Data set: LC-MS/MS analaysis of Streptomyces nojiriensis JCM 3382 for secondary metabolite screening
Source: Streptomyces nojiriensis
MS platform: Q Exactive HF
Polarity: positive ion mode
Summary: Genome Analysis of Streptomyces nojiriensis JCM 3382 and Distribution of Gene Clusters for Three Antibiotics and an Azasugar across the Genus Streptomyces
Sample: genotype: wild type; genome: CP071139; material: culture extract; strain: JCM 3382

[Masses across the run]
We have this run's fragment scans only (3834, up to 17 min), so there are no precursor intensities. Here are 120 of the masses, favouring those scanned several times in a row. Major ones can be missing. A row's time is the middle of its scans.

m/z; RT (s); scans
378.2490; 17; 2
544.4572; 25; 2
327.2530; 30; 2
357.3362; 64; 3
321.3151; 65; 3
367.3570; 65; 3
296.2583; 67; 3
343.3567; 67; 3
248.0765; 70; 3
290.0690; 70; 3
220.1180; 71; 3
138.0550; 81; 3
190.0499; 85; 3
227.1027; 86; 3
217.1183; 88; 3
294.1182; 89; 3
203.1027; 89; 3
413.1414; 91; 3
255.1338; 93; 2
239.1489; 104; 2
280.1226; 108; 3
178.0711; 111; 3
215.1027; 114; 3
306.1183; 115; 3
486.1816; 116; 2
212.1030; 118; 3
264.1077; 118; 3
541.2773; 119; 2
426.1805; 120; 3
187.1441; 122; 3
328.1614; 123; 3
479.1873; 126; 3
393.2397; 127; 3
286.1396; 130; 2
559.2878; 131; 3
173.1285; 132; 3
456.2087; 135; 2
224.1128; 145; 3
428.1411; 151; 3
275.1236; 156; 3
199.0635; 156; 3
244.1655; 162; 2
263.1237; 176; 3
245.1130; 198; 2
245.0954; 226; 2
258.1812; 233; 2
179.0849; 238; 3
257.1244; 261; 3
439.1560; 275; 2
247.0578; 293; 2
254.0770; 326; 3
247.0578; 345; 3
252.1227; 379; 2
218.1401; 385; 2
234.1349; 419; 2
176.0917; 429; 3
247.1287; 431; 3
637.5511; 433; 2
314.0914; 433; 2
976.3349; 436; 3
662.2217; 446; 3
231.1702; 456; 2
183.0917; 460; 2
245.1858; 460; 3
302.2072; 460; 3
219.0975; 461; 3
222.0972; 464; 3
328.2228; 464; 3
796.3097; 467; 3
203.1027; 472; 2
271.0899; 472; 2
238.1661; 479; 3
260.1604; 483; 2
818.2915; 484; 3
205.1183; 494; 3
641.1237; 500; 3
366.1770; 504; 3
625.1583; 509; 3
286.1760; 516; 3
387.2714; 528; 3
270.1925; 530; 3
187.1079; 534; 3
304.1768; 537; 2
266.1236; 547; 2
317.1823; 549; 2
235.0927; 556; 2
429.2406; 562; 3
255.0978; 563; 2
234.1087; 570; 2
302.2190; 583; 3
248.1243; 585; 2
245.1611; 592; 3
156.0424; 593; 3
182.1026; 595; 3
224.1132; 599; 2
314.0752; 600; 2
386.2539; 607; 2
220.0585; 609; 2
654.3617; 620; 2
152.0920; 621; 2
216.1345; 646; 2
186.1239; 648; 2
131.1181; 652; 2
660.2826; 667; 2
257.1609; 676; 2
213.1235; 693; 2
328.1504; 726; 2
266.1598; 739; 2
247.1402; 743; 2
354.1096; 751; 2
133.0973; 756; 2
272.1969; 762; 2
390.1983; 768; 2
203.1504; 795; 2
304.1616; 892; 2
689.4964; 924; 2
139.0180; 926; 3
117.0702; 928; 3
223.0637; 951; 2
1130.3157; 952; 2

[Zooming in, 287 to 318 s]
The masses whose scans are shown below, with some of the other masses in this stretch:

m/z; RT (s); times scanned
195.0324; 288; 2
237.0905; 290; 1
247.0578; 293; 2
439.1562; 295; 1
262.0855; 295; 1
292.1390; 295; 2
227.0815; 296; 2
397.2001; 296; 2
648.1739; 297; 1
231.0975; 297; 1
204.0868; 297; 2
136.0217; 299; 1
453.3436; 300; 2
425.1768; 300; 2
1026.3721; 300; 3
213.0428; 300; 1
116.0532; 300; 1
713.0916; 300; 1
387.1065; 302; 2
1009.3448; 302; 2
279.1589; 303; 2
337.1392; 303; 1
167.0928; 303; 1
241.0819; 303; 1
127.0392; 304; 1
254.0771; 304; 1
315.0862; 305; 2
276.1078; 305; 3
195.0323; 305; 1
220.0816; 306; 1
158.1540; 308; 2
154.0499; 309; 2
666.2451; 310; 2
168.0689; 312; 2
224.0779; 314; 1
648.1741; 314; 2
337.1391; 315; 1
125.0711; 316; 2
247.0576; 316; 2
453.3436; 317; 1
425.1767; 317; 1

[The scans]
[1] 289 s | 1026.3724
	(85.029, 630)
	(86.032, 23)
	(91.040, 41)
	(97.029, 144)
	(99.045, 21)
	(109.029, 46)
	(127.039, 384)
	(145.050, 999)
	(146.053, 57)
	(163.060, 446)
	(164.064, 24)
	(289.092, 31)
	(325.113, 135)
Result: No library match. No formula scored well. Fragments with one fitting formula: 145.050 C6H9O4+, 127.039 C6H7O3+, 97.029 C5H5O2+, 85.029 C4H5O2+.

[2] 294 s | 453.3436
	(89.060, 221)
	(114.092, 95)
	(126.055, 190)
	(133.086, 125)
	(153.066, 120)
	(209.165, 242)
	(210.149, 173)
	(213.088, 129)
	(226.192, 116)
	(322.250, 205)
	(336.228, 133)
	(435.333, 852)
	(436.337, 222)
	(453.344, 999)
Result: Ion C24H45N4O4+, likely [M+H]+ of C24H44N4O4; structure open. Estimated probability 0.80.
Fragment ions: 114.092 C6H12NO+ | 126.055 C6H8NO2+ | 153.066 C7H9N2O2+ | 209.165 C12H21N2O+ | 210.149 C12H20NO2+ | 213.088 C9H13N2O4+ | 226.192 C12H24N3O+ | 322.250 C18H32N3O2+ | 435.333 C24H43N4O3+ loss of H2O | 453.344 precursor
Ranked candidates for C24H44N4O4 [M+H]+: O=C1CCCCCNC(=O)CCCCCNC(=O)CCCCCNC(=O)CCCCCN1: 0.38 | O=C1CCCCC(=O)NCCCCCCNC(=O)CCCCC(=O)NCCCCCCN1: 0.30 | not listed: 0.32

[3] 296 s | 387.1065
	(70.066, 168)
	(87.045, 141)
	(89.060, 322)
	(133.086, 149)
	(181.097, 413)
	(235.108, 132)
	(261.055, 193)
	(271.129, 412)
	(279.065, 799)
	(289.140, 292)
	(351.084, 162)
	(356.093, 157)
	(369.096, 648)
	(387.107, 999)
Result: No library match. No formula scored well. Fragments with one fitting formula: 133.086 C6H13O3+, 89.060 C4H9O2+.

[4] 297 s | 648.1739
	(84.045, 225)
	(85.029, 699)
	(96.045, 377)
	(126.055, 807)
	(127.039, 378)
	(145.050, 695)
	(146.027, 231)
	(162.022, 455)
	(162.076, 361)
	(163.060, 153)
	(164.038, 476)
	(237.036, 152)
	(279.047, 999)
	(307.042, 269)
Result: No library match. No formula scored well. Fragments with one fitting formula: 163.060 C6H11O5+, 162.076 C6H12NO4+, 145.050 C6H9O4+, 127.039 C6H7O3+, 126.055 C6H8NO2+, 96.045 C5H6NO+, 85.029 C4H5O2+, 84.045 C4H6NO+.

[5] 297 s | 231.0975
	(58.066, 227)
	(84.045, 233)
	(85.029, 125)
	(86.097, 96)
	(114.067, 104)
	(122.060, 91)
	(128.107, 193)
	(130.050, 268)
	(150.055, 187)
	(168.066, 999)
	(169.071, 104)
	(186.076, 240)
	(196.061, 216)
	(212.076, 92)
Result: Ion C9H15N2O5+, likely [M+H]+ of C9H14N2O5; structure open. Estimated probability 0.84.
Fragment ions: 58.066 C3H8N+ | 84.045 C4H6NO+ | 85.029 C4H5O2+ | 86.097 C5H12N+ | 122.060 C7H8NO+ | 128.107 C7H14NO+ | 130.050 C5H8NO3+ | 150.055 C8H8NO2+ | 168.066 C8H10NO3+ loss of CH5NO2 | 186.076 C8H12NO4+ loss of CH3NO | 196.061 C9H10NO4+ loss of H2O + NH3

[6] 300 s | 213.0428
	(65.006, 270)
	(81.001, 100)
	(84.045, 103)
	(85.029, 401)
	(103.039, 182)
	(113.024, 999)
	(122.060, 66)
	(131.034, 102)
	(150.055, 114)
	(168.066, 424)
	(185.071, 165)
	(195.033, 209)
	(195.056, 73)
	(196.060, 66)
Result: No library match. Ranked ion formulas (unconfirmed): C8H10N2O3P+, score 0.66. Top candidate: [M+H]+ of C8H9N2O3P. Losses from the precursor: H2O to 195.033. Fragments with one fitting formula: 122.060 C7H8NO+, 103.039 C4H7O3+, 85.029 C4H5O2+, 84.045 C4H6NO+.

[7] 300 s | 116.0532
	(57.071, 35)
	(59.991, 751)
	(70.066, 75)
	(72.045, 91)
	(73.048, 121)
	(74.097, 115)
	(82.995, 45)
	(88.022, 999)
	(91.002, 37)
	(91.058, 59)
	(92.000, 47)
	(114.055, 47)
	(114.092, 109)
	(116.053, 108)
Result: The ion is C5H10NS+. May be an in-source fragment. Estimated probability 0.98.
Fragment ions: 59.991 CH2NS+ loss of C4H8 | 70.066 C4H8N+ loss of CH2S | 88.022 C3H6NS+ loss of C2H4 | 116.053 precursor

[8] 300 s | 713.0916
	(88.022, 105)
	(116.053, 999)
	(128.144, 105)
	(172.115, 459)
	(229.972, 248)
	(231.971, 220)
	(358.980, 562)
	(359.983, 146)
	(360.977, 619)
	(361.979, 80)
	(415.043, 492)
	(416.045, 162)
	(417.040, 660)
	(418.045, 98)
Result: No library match. No formula scored well. Fragments with one fitting formula: 128.144 C8H18N+.

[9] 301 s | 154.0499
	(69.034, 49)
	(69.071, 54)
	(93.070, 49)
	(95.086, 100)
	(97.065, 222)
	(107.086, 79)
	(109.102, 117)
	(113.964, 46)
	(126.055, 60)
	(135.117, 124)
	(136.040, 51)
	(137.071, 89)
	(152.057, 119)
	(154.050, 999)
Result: Ion C7H8NO3+, likely [M+H]+ of C7H7NO3; structure open.

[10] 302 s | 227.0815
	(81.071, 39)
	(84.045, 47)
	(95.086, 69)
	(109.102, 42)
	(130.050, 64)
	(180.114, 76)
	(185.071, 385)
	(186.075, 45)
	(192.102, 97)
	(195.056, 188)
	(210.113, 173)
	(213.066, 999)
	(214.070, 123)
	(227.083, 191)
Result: Ion C13H11N2O2+, likely [M+H]+ of C13H10N2O2; structure open. Estimated probability 1.00.
Fragment ions: 84.045 C4H6NO+ | 185.071 C11H9N2O+ loss of C2H2O | 195.056 C12H7N2O+ loss of CH4O | 213.066 C12H9N2O2+ loss of CH2 | 227.083 precursor
Ranked candidates for C13H10N2O2 [M+H]+: COC(=O)c1nccc2c1[nH]c1ccccc12: 0.16 | COC(=O)c1cc2c3ccccc3nc-2c[nH]1 (in silico): 0.09 | not listed: 0.75

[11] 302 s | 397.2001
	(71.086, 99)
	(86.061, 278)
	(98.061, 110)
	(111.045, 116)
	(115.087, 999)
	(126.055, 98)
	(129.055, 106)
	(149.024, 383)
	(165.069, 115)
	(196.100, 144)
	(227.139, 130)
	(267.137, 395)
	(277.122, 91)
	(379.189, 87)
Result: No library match. Ranked ion formulas (unconfirmed): C16H33N2O7S+, score 0.17. Fragments with one fitting formula: 129.055 C6H9O3+, 126.055 C6H8NO2+, 115.087 C5H11N2O+, 111.045 C6H7O2+, 98.061 C5H8NO+, 86.061 C4H8NO+.

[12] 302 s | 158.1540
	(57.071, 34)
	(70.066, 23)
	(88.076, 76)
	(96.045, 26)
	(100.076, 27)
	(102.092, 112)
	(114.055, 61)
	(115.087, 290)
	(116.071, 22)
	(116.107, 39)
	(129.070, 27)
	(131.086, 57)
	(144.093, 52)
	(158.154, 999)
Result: Ion C9H20NO+, likely [M+H]+ of C9H19NO; structure open.

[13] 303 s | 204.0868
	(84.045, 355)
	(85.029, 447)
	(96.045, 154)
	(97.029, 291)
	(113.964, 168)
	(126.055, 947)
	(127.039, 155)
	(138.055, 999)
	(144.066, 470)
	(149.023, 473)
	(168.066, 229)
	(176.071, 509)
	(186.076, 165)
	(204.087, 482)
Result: The ion is C8H14NO5+. Estimated probability 1.00.
Fragment ions: 84.045 C4H6NO+ | 85.029 C4H5O2+ | 96.045 C5H6NO+ | 97.029 C5H5O2+ | 126.055 C6H8NO2+ loss of C2H6O3 | 127.039 C6H7O3+ loss of C2H7NO2 | 138.055 C7H8NO2+ | 144.066 C6H10NO3+ loss of C2H4O2 | 168.066 C8H10NO3+ loss of 2 H2O | 186.076 C8H12NO4+ loss of H2O | 204.087 precursor

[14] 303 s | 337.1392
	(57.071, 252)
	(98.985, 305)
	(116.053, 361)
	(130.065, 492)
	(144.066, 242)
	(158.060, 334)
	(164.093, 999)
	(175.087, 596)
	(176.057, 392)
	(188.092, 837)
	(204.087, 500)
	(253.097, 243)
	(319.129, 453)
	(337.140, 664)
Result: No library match. No formula scored well. Losses from the precursor: H2O to 319.129, C6H10O5 to 175.087. Fragments with one fitting formula: 164.093 C7H10N5+, 144.066 C6H10NO3+, 130.065 C9H8N+.

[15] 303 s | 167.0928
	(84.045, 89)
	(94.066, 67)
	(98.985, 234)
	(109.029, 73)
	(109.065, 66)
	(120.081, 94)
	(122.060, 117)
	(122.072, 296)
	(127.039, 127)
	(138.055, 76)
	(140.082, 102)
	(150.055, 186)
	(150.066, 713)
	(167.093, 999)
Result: Ion C7H11N4O+, likely [M+H]+ of C7H10N4O; structure open. Estimated probability 0.75.
Fragment ions: 84.045 C4H6NO+ loss of C3H5N3 | 94.066 C6H8N+ loss of CH3N3O | 122.072 C6H8N3+ loss of CH3NO | 140.082 C6H10N3O+ loss of HCN | 150.066 C7H8N3O+ loss of NH3 | 167.093 precursor

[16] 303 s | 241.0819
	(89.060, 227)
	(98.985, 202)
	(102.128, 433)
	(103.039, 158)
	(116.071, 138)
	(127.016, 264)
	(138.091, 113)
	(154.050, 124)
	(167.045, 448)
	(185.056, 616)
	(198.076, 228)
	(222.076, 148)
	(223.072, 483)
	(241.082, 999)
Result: Ion C10H13N2O5+, likely [M+H]+ of C10H12N2O5; structure open. Estimated probability 0.86.
Fragment ions: 89.060 C4H9O2+ | 103.039 C4H7O3+ | 116.071 C5H10NO2+ | 138.091 C8H12NO+ | 154.050 C7H8NO3+ loss of C3H5NO2 | 167.045 C7H7N2O3+ loss of C3H6O2 | 185.056 C7H9N2O4+ loss of C3H4O | 198.076 C9H12NO4+ loss of HNCO | 223.072 C10H11N2O4+ loss of H2O | 241.082 precursor

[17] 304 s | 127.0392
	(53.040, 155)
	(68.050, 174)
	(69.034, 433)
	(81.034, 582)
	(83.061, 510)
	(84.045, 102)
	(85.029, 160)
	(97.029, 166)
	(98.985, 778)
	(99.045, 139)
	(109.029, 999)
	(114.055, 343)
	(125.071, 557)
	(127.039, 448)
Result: The ion is C6H7O3+. May be an in-source fragment. Estimated probability 0.97.
Fragment ions: 53.040 C4H5+ loss of C2H2O3 | 69.034 C4H5O+ loss of C2H2O2 | 81.034 C5H5O+ loss of CH2O2 | 85.029 C4H5O2+ loss of C2H2O | 97.029 C5H5O2+ loss of CH2O | 99.045 C5H7O2+ loss of CO | 109.029 C6H5O2+ loss of H2O | 127.039 precursor

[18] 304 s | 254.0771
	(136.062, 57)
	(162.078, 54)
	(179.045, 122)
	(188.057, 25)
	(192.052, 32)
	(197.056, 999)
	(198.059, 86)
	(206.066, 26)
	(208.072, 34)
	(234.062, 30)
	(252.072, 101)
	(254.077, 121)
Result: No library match. Ranked ion formulas (unconfirmed): C10H12N3O5+, score 0.75. Top candidate: [M+H]+ of C10H11N3O5. Assuming C10H12N3O5+: peaks explained: 197.056 C8H9N2O4+, 179.045 C8H7N2O3+. Losses from the precursor: C2H5NO2 to 179.045.

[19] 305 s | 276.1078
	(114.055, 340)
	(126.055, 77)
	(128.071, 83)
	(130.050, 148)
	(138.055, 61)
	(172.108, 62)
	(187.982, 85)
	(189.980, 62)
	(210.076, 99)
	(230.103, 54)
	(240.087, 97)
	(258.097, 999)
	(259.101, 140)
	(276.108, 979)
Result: Ion C11H18NO7+, likely [M+H]+ of C11H17NO7; structure open. Estimated probability 0.80.
Fragment ions: 114.055 C5H8NO2+ | 126.055 C6H8NO2+ | 128.071 C6H10NO2+ | 130.050 C5H8NO3+ | 138.055 C7H8NO2+ | 210.076 C10H12NO4+ | 230.103 C10H16NO5+ loss of CH2O2 | 240.087 C11H14NO5+ loss of 2 H2O | 258.097 C11H16NO6+ loss of H2O | 276.108 precursor

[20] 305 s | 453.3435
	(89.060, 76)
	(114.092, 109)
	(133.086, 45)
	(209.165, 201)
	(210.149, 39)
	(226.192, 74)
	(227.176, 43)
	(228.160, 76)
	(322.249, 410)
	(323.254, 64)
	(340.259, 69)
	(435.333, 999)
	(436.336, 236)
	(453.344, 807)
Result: Tentatively O=C1CCCCCNC(=O)CCCCCNC(=O)CCCCCNC(=O)CCCCCN1 (C24H44N4O4, [M+H]+). Estimated probability 0.64.
Fragment ions: 114.092 C6H12NO+ | 209.165 C12H21N2O+ | 226.192 C12H24N3O+ | 227.176 C12H23N2O2+ | 228.160 C12H22NO3+ | 435.333 C24H43N4O3+ loss of H2O | 453.344 precursor
Ranked candidates for C24H44N4O4 [M+H]+: O=C1CCCCCNC(=O)CCCCCNC(=O)CCCCCNC(=O)CCCCCN1: 0.64 | not listed: 0.36

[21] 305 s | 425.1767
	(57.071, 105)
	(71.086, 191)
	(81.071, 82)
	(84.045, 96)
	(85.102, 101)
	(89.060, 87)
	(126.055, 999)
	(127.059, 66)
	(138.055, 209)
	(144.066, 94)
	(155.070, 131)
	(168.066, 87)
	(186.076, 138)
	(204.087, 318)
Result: Ion C16H29N2O11+, likely [M+H]+ of C16H28N2O11; structure open. Estimated probability 0.98.
Fragment ions: 57.071 C4H9+ | 71.086 C5H11+ | 81.071 C6H9+ | 84.045 C4H6NO+ | 85.102 C6H13+ | 89.060 C4H9O2+ | 126.055 C6H8NO2+ | 138.055 C7H8NO2+ | 144.066 C6H10NO3+ | 155.070 C8H11O3+ | 168.066 C8H10NO3+ | 186.076 C8H12NO4+ | 204.087 C8H14NO5+
Ranked candidates for C16H28N2O11 [M+H]+: NAGOS-2, CC(=O)NC1C(O)OC(CO)C(OC2OC(CO)C(O)C(O)C2NC(C)=O)C1O: 0.14 | GlcpNAc-(1->3)-GalpNAc, CC(=O)NC1C(OC2C(O)C(CO)OC(O)C2NC(C)=O)OC(CO)C(O)C1O: 0.09 | CC(=O)NC1C(O)OC(COC2OC(CO)C(O)C(O)C2NC(C)=O)C(O)C1O: 0.05 | not listed: 0.72

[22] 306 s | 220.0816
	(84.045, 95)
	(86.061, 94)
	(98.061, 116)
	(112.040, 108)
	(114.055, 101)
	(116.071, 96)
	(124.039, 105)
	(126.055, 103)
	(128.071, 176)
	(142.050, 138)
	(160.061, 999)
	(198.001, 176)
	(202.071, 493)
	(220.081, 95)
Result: Ion C8H14NO6+, likely [M+H]+ of C8H13NO6; structure open. Estimated probability 0.79.
Fragment ions: 84.045 C4H6NO+ | 86.061 C4H8NO+ | 98.061 C5H8NO+ | 112.040 C5H6NO2+ | 114.055 C5H8NO2+ | 116.071 C5H10NO2+ | 124.039 C6H6NO2+ | 126.055 C6H8NO2+ loss of C2H6O4 | 128.071 C6H10NO2+ loss of C2H4O4 | 142.050 C6H8NO3+ loss of C2H6O3 | 160.061 C6H10NO4+ loss of C2H4O2 | 202.071 C8H12NO5+ loss of H2O | 220.081 precursor
Ranked candidates for C8H13NO6 [M+H]+: CC(=O)NC1C(=O)OC(CO)C(O)C1O: 0.18 | not listed: 0.82

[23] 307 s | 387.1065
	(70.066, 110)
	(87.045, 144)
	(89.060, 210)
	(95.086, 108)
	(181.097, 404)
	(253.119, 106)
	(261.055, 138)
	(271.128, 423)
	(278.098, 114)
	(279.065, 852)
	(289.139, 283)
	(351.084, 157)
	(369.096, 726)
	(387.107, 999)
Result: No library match. No formula scored well. Losses from the precursor: H2O to 369.096. Fragments with one fitting formula: 95.086 C7H11+, 89.060 C4H9O2+, 87.045 C4H7O2+.

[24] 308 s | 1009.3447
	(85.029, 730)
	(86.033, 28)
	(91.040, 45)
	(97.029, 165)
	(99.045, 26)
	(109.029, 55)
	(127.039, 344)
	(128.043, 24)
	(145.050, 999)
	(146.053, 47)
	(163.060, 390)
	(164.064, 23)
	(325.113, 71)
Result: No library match. No formula scored well. Fragments with one fitting formula: 163.060 C6H11O5+, 145.050 C6H9O4+, 127.039 C6H7O3+, 109.029 C6H5O2+, 97.029 C5H5O2+, 85.029 C4H5O2+.

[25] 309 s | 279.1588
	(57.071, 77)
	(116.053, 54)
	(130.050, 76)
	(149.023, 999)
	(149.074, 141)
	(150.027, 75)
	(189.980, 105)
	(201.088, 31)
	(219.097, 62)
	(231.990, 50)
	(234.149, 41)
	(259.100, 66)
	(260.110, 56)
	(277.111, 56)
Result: Ion C16H23O4+, likely [M+H]+ of C16H22O4; structure open. Estimated probability 0.92.
Fragment ions: 57.071 C4H9+ | 149.023 C8H5O3+
Ranked candidates for C16H22O4 [M+H]+: Dibutyl phthalate, CCCCOC(=O)c1ccccc1C(=O)OCCCC: 0.07 | Diisobutyl phthalate, CC(C)COC(=O)c1ccccc1C(=O)OCC(C)C: 0.03 | not listed: 0.90

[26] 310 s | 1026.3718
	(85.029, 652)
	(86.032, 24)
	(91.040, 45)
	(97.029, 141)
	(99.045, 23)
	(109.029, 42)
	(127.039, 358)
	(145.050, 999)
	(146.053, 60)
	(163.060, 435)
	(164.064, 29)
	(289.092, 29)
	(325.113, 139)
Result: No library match. No formula scored well. Fragments with one fitting formula: 145.050 C6H9O4+, 127.039 C6H7O3+, 97.029 C5H5O2+, 85.029 C4H5O2+.

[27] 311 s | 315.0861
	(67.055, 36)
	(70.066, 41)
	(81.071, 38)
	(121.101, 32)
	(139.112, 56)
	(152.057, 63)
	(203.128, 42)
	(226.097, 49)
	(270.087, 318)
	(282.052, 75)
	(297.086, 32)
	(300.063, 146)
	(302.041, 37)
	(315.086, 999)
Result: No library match. No formula scored well. Fragments with one fitting formula: 121.101 C9H13+, 81.071 C6H9+.

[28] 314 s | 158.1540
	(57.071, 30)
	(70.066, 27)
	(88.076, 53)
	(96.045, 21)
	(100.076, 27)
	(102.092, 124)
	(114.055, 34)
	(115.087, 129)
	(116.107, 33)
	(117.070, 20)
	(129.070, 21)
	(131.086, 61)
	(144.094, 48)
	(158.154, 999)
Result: Ion C9H20NO+, likely [M+H]+ of C9H19NO; structure open.

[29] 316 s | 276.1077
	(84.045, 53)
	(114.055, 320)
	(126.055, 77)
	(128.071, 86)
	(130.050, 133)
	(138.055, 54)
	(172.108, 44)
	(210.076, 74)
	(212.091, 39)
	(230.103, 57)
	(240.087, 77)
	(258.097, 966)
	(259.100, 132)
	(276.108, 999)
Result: Ion C11H18NO7+, likely [M+H]+ of C11H17NO7; structure open. Estimated probability 0.81.
Fragment ions: 84.045 C4H6NO+ | 114.055 C5H8NO2+ | 126.055 C6H8NO2+ | 128.071 C6H10NO2+ | 130.050 C5H8NO3+ | 138.055 C7H8NO2+ | 210.076 C10H12NO4+ | 212.091 C10H14NO4+ loss of CH2O2 + H2O | 230.103 C10H16NO5+ loss of CH2O2 | 240.087 C11H14NO5+ loss of 2 H2O | 258.097 C11H16NO6+ loss of H2O | 276.108 precursor

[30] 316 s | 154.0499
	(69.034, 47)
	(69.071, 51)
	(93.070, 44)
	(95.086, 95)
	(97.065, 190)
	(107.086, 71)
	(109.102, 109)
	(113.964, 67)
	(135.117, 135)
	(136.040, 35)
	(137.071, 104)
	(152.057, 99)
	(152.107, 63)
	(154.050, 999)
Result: Ion C7H8NO3+, likely [M+H]+ of C7H7NO3; structure open.

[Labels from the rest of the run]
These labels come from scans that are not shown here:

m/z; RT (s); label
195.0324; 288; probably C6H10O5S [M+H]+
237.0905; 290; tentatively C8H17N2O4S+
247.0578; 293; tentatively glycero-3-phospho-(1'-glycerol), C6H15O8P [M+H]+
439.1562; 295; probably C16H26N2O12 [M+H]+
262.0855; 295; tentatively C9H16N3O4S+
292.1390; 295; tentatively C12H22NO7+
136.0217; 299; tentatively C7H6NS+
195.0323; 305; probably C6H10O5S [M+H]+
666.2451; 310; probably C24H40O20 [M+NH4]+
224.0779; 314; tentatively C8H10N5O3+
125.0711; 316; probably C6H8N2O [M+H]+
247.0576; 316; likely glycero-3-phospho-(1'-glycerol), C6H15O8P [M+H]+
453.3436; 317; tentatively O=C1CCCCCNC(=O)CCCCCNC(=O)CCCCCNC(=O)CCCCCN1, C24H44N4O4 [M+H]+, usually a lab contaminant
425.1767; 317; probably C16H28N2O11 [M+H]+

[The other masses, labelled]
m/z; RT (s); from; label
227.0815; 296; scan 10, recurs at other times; probably C13H10N2O2 [M+H]+ (perhaps background, or a peak's tail)
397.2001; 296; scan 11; unknown
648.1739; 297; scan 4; unknown
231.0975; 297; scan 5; probably C9H14N2O5 [M+H]+
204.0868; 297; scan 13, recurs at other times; C8H14NO5+ (perhaps background, or a peak's tail)
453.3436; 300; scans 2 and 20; tentatively O=C1CCCCCNC(=O)CCCCCNC(=O)CCCCCNC(=O)CCCCCN1, C24H44N4O4 [M+H]+, usually a lab contaminant
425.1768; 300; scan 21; probably C16H28N2O11 [M+H]+
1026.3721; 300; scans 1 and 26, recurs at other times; unknown (perhaps background, or a peak's tail)
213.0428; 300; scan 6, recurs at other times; unknown (perhaps background, or a peak's tail)
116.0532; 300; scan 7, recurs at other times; C5H10NS+ (perhaps background, or a peak's tail)
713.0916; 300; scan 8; unknown
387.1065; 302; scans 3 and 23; unknown
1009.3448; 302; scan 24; unknown
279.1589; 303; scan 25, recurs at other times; probably C16H22O4 [M+H]+ (perhaps background, or a peak's tail)
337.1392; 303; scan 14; unknown
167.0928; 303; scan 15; probably C7H10N4O [M+H]+
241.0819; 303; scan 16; probably C10H12N2O5 [M+H]+
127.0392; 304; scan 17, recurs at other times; probably C6H7O3+ (perhaps background, or a peak's tail)
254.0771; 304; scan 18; unknown
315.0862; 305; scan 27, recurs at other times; unknown (perhaps background, or a peak's tail)
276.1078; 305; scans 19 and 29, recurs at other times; probably C11H17NO7 [M+H]+ (perhaps background, or a peak's tail)
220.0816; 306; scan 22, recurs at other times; probably C8H13NO6 [M+H]+ (perhaps background, or a peak's tail)
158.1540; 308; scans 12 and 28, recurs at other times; probably C9H19NO [M+H]+ (perhaps background, or a peak's tail)
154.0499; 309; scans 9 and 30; probably C7H7NO3 [M+H]+
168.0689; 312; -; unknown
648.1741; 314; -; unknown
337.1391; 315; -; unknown